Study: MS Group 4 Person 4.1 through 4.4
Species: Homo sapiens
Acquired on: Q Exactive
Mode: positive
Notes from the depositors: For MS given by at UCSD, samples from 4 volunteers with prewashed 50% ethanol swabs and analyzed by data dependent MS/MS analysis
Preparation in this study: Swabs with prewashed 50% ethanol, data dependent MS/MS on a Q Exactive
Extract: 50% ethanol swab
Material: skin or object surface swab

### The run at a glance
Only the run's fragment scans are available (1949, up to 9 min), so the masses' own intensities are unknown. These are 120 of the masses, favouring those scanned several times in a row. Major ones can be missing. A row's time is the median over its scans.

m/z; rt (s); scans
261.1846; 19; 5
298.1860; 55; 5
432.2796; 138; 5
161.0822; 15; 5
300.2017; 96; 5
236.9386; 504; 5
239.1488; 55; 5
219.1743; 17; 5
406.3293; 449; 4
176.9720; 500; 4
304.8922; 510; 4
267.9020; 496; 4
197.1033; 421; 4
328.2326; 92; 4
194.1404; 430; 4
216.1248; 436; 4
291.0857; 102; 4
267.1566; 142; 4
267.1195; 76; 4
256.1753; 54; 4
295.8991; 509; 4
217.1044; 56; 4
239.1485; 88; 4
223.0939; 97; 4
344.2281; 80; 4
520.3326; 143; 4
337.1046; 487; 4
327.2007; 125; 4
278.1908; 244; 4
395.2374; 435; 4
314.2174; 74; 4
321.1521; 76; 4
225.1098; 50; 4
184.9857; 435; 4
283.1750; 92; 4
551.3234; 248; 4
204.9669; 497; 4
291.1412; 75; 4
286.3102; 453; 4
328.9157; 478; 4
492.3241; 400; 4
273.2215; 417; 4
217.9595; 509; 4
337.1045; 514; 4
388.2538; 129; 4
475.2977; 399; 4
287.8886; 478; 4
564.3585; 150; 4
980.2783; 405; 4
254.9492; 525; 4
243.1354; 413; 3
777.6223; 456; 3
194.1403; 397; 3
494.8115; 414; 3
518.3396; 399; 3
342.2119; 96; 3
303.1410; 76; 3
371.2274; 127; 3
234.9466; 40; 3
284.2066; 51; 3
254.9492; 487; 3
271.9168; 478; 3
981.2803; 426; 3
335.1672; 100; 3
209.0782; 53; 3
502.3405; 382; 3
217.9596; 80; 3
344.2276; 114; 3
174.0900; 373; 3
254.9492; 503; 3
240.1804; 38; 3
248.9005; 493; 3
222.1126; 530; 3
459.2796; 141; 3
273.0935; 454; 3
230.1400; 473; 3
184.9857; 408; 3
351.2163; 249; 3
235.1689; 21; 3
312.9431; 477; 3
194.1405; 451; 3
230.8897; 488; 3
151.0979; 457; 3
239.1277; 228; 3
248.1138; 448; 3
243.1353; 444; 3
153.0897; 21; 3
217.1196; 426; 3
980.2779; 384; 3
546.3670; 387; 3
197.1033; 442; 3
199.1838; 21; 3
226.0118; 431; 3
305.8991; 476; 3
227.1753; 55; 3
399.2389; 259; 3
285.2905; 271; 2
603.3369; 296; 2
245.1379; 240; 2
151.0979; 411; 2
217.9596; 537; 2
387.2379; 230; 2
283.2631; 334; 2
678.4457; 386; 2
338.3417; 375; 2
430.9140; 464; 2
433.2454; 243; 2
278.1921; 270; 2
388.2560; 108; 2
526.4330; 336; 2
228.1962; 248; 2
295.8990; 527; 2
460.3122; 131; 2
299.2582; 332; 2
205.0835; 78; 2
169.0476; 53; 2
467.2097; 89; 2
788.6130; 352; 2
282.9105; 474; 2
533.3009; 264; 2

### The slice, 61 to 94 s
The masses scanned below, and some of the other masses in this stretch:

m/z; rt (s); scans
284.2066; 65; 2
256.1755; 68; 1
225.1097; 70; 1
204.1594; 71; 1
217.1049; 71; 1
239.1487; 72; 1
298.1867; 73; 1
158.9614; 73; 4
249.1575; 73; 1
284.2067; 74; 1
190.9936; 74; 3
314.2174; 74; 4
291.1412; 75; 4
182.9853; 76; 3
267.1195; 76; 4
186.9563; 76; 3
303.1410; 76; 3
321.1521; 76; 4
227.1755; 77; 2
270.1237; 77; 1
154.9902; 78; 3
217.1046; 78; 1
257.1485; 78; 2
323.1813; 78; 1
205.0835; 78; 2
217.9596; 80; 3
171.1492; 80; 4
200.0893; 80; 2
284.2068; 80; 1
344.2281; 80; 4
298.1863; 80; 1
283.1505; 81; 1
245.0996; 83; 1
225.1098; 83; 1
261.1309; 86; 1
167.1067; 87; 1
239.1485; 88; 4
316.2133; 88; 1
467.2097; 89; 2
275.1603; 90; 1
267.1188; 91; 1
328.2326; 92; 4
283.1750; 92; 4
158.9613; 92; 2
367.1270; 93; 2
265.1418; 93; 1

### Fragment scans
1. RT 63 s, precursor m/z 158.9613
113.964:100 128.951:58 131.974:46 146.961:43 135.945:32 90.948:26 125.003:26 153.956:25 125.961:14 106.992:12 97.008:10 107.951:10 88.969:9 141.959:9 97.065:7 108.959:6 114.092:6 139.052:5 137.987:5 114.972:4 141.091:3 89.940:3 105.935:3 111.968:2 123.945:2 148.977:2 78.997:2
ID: Likely salt cluster ion.

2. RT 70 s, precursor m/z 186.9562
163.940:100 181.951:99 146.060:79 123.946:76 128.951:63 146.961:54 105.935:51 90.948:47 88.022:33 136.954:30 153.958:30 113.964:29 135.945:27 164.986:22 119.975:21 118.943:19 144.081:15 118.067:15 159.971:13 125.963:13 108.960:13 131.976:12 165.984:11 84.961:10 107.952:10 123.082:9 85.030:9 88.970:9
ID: Likely inorganic or metal-containing ion.

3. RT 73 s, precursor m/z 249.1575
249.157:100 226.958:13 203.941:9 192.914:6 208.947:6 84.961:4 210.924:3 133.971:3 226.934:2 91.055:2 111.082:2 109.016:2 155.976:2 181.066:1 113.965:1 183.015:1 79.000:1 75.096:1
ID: Likely inorganic or metal-containing ion.

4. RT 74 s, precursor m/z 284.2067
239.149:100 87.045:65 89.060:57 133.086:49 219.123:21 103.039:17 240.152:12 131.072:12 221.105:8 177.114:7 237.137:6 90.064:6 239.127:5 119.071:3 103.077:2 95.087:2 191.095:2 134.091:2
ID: Ion formula probably C12H30NO6+.
Annotated peaks:
  87.045 C4H7O2+
  89.060 C4H9O2+
  103.039 C4H7O3+
  239.149 C10H23O6+ (C2H7N lost)
Candidates for C12H26O6 [M+NH4]+, with the chance of each:
  0.18 3,6,9,12,15-Pentaoxaheptadecan-1-ol, CCOCCOCCOCCOCCOCCO
  0.03 CCOC(COCCOCCOCCO)OCC (in silico)
  0.79 something else

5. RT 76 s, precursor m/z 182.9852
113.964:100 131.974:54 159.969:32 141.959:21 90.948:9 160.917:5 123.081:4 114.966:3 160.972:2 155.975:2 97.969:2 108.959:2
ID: Likely inorganic or metal-containing ion.

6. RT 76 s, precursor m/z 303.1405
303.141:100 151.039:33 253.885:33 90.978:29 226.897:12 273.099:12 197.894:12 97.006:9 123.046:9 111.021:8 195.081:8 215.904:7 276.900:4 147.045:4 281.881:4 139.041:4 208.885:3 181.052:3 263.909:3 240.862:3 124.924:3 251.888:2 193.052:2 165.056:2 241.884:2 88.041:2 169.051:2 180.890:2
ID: Ion formula probably C12H24NaO7+. Another ion of the same compound would help confirm this.

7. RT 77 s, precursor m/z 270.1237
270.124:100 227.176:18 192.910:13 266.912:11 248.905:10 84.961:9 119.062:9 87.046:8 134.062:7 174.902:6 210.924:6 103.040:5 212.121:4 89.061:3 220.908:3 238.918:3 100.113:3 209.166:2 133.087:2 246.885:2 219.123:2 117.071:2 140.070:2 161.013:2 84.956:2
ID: Small ions: 117.071 C9H9+, 103.040 C4H7O3+, 100.113 C6H14N+.

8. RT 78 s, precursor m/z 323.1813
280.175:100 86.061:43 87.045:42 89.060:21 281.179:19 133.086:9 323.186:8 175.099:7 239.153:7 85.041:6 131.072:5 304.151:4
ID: Losses from the precursor: HNCO to 280.175. Small ions: 89.060 C4H9O2+, 87.045 C4H7O2+, 86.061 C4H8NO+. Often a marker: 89.060 (polyethylene glycol unit); isomers are possible. Candidate ion formulas, none certain: C13H27N2O7+ 0.49.

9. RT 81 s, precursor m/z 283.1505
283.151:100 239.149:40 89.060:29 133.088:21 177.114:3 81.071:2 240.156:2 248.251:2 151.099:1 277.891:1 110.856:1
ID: Ion formula probably C13H24NaO5+. A better scan would help confirm this.

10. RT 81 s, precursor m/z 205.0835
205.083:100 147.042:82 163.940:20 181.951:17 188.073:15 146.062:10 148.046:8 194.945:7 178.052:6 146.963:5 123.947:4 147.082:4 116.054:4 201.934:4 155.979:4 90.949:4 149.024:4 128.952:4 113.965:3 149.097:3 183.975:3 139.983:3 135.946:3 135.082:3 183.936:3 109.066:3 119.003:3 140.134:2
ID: Ion formula probably C10H14NaO3+.
Annotated peaks:
  147.042 C7H8NaO2+ (C3H6O lost)
  205.083 precursor

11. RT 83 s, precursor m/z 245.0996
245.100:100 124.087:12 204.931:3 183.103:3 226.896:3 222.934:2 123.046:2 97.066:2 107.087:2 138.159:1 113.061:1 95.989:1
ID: Small ions: 124.087 C6H10N3+.

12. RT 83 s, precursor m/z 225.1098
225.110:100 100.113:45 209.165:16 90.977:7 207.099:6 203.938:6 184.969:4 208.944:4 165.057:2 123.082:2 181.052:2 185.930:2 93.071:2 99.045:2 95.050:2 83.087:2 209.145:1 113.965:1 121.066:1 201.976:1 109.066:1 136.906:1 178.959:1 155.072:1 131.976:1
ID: Ion formula probably C10H18NaO4+. A better scan would help confirm this.

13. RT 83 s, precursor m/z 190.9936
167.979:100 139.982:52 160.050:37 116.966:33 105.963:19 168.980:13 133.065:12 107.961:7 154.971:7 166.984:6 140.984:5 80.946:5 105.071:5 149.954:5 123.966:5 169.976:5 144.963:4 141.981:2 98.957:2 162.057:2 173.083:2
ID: Likely inorganic or metal-containing ion.

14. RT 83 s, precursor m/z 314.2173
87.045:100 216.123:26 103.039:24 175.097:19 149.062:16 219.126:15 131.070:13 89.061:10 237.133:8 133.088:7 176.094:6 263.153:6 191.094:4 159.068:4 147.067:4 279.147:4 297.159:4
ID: Ion formula probably C13H32NO7+. The call may need more than this one scan.
Annotated peaks:
  87.045 C4H7O2+
  103.039 C4H7O3+
  131.070 C6H11O3+
  216.123 C10H18NO4+
  237.133 C10H21O6+

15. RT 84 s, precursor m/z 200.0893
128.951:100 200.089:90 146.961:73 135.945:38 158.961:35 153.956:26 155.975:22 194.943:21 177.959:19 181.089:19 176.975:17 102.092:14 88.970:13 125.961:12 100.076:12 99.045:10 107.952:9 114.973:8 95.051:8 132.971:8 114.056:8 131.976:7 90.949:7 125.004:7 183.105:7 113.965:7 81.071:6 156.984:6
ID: Ion formula probably C7H15NNaO4+. Another ion of the same compound would help confirm this. Much of the strong signal is not assigned to this ion.

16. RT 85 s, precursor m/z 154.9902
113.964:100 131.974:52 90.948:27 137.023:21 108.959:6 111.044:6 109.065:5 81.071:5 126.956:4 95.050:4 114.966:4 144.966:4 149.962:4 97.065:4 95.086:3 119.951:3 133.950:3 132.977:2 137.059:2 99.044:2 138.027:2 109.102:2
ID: Likely inorganic or metal-containing ion.

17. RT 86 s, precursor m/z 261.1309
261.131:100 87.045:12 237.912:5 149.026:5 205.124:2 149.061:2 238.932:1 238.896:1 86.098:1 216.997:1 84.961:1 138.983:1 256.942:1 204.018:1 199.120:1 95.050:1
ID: Small ions: 95.050 C6H7O+.

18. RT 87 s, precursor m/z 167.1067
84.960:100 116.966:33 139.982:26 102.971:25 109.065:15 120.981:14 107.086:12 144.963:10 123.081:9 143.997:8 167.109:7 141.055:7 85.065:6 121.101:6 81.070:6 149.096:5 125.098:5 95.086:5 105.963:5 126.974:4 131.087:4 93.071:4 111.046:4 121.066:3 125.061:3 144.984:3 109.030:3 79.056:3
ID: Ion C10H15O2+, likely [M+H]+ of C10H14O2; structure open. Much of the strong signal is not assigned to this ion.

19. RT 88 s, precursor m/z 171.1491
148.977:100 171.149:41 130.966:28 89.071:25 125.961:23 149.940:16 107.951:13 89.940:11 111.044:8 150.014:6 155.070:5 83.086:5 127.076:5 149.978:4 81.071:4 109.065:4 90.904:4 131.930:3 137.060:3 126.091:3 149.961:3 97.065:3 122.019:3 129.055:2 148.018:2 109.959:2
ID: Ion formula probably C9H19N2O+. The call may need more than this one scan. Much of the strong signal is not assigned to this ion.

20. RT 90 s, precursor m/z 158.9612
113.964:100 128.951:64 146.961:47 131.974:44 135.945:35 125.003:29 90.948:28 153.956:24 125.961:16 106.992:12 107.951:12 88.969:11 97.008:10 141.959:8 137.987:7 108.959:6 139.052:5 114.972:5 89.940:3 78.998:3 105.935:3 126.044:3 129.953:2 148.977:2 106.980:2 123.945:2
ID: Likely inorganic or metal-containing ion.

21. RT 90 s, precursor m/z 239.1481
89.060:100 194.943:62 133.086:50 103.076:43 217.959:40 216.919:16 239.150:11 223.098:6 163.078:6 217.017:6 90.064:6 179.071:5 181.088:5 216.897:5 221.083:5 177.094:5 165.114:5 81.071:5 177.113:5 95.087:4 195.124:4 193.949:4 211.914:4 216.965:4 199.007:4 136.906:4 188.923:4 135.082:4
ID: [M+H]+ of C10H22O6; a weak lead is pentaethylene glycol, OCCOCCOCCOCCOCCO or something close to it.
Annotated peaks:
  81.071 C6H9+
  89.060 C4H9O2+ (C6H14O4 lost)
  103.076 C5H11O2+ (C5H12O4 lost)
  177.113 C8H17O4+ (C2H6O2 lost)
  239.150 precursor
Candidates for C10H22O6 [M+H]+, with the chance of each:
  0.43 pentaethylene glycol, OCCOCCOCCOCCOCCO
  0.57 something else

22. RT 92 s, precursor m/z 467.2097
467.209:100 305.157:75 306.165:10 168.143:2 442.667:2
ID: Ion C18H36NaO12+, likely [M+Na]+ of C18H36O12; structure open. A better scan would help confirm this.
Annotated peaks:
  305.157 C12H26NaO7+ (C6H10O5 lost)
  467.209 precursor
Candidates for C18H36O12 [M+Na]+, with the chance of each:
  0.11 OCCOCCOCCOCCOCCOCCOC1OC(CO)C(O)C(O)C1O (in silico)
  0.89 something else

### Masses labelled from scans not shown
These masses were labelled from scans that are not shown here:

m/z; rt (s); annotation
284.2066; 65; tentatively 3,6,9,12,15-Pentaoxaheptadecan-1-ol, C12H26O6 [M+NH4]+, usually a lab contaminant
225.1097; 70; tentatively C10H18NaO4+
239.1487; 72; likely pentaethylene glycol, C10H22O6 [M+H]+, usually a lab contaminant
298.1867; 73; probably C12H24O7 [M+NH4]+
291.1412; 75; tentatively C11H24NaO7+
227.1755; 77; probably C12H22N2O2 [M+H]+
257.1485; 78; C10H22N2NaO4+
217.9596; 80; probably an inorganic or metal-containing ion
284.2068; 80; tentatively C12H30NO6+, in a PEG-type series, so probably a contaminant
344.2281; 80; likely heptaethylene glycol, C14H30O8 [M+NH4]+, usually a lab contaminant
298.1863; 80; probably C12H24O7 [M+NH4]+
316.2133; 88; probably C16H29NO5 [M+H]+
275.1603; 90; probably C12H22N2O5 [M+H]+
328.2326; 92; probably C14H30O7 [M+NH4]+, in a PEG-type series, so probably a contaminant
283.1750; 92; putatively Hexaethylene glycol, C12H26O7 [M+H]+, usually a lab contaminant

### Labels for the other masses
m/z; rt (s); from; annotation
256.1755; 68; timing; probably [M+NH4]+ of the molecule that gives 239.1487 (likely pentaethylene glycol), usually a lab contaminant
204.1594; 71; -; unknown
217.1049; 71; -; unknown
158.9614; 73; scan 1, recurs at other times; probably a salt cluster ion (perhaps background, or a peak's tail)
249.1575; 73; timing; probably [M+Na]+ of the molecule that gives 227.1755 (C12H22N2O2)
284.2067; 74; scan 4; tentatively C12H30NO6+, in a PEG-type series, so probably a contaminant
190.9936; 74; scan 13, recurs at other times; probably an inorganic or metal-containing ion (perhaps background, or a peak's tail)
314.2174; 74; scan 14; tentatively C13H32NO7+
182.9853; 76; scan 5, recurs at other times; probably an inorganic or metal-containing ion (perhaps background, or a peak's tail)
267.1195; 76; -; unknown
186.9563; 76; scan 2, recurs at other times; probably an inorganic or metal-containing ion (perhaps background, or a peak's tail)
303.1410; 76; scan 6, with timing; probably [M+Na]+ of the molecule that gives 298.1863 (C12H24O7)
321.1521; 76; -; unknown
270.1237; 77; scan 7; unknown
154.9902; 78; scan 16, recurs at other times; probably an inorganic or metal-containing ion (perhaps background, or a peak's tail)
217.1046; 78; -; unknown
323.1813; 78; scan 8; unknown
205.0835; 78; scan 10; tentatively C10H14NaO3+
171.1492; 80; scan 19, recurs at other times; tentatively C9H19N2O+ (the spectrum may be mixed) (perhaps background, or a peak's tail)
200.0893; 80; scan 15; tentatively C7H15NNaO4+ (the spectrum may be mixed)
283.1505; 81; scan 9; tentatively C13H24NaO5+
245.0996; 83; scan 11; unknown
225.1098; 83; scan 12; tentatively C10H18NaO4+
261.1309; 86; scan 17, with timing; probably [M+Na]+ of the molecule that gives 239.1485 (tentatively pentaethylene glycol or an isomer), usually a lab contaminant
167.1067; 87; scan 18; probably C10H14O2 [M+H]+ (the spectrum may be mixed)
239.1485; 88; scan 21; tentatively pentaethylene glycol or an isomer, C10H22O6 [M+H]+, usually a lab contaminant
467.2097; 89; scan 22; probably C18H36O12 [M+Na]+
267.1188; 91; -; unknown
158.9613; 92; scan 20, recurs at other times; probably an inorganic or metal-containing ion (perhaps background, or a peak's tail)
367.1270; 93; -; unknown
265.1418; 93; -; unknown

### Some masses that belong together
- At 72 s, 2 masses probably come from one molecule, likely pentaethylene glycol (C10H22O6), usually a lab contaminant: 239.1487 [M+H]+ and 256.1755 [M+NH4]+.
- At 77 s, 2 masses probably come from one molecule, C12H22N2O2: 227.1755 [M+H]+ and 249.1575 [M+Na]+.
- At 80 s, 2 masses probably come from one molecule, C12H24O7: 298.1863 [M+NH4]+ and 303.1410 [M+Na]+.
- At 88 s, 2 masses probably come from one molecule, tentatively pentaethylene glycol or an isomer (C10H22O6), usually a lab contaminant: 239.1485 [M+H]+ and 261.1309 [M+Na]+.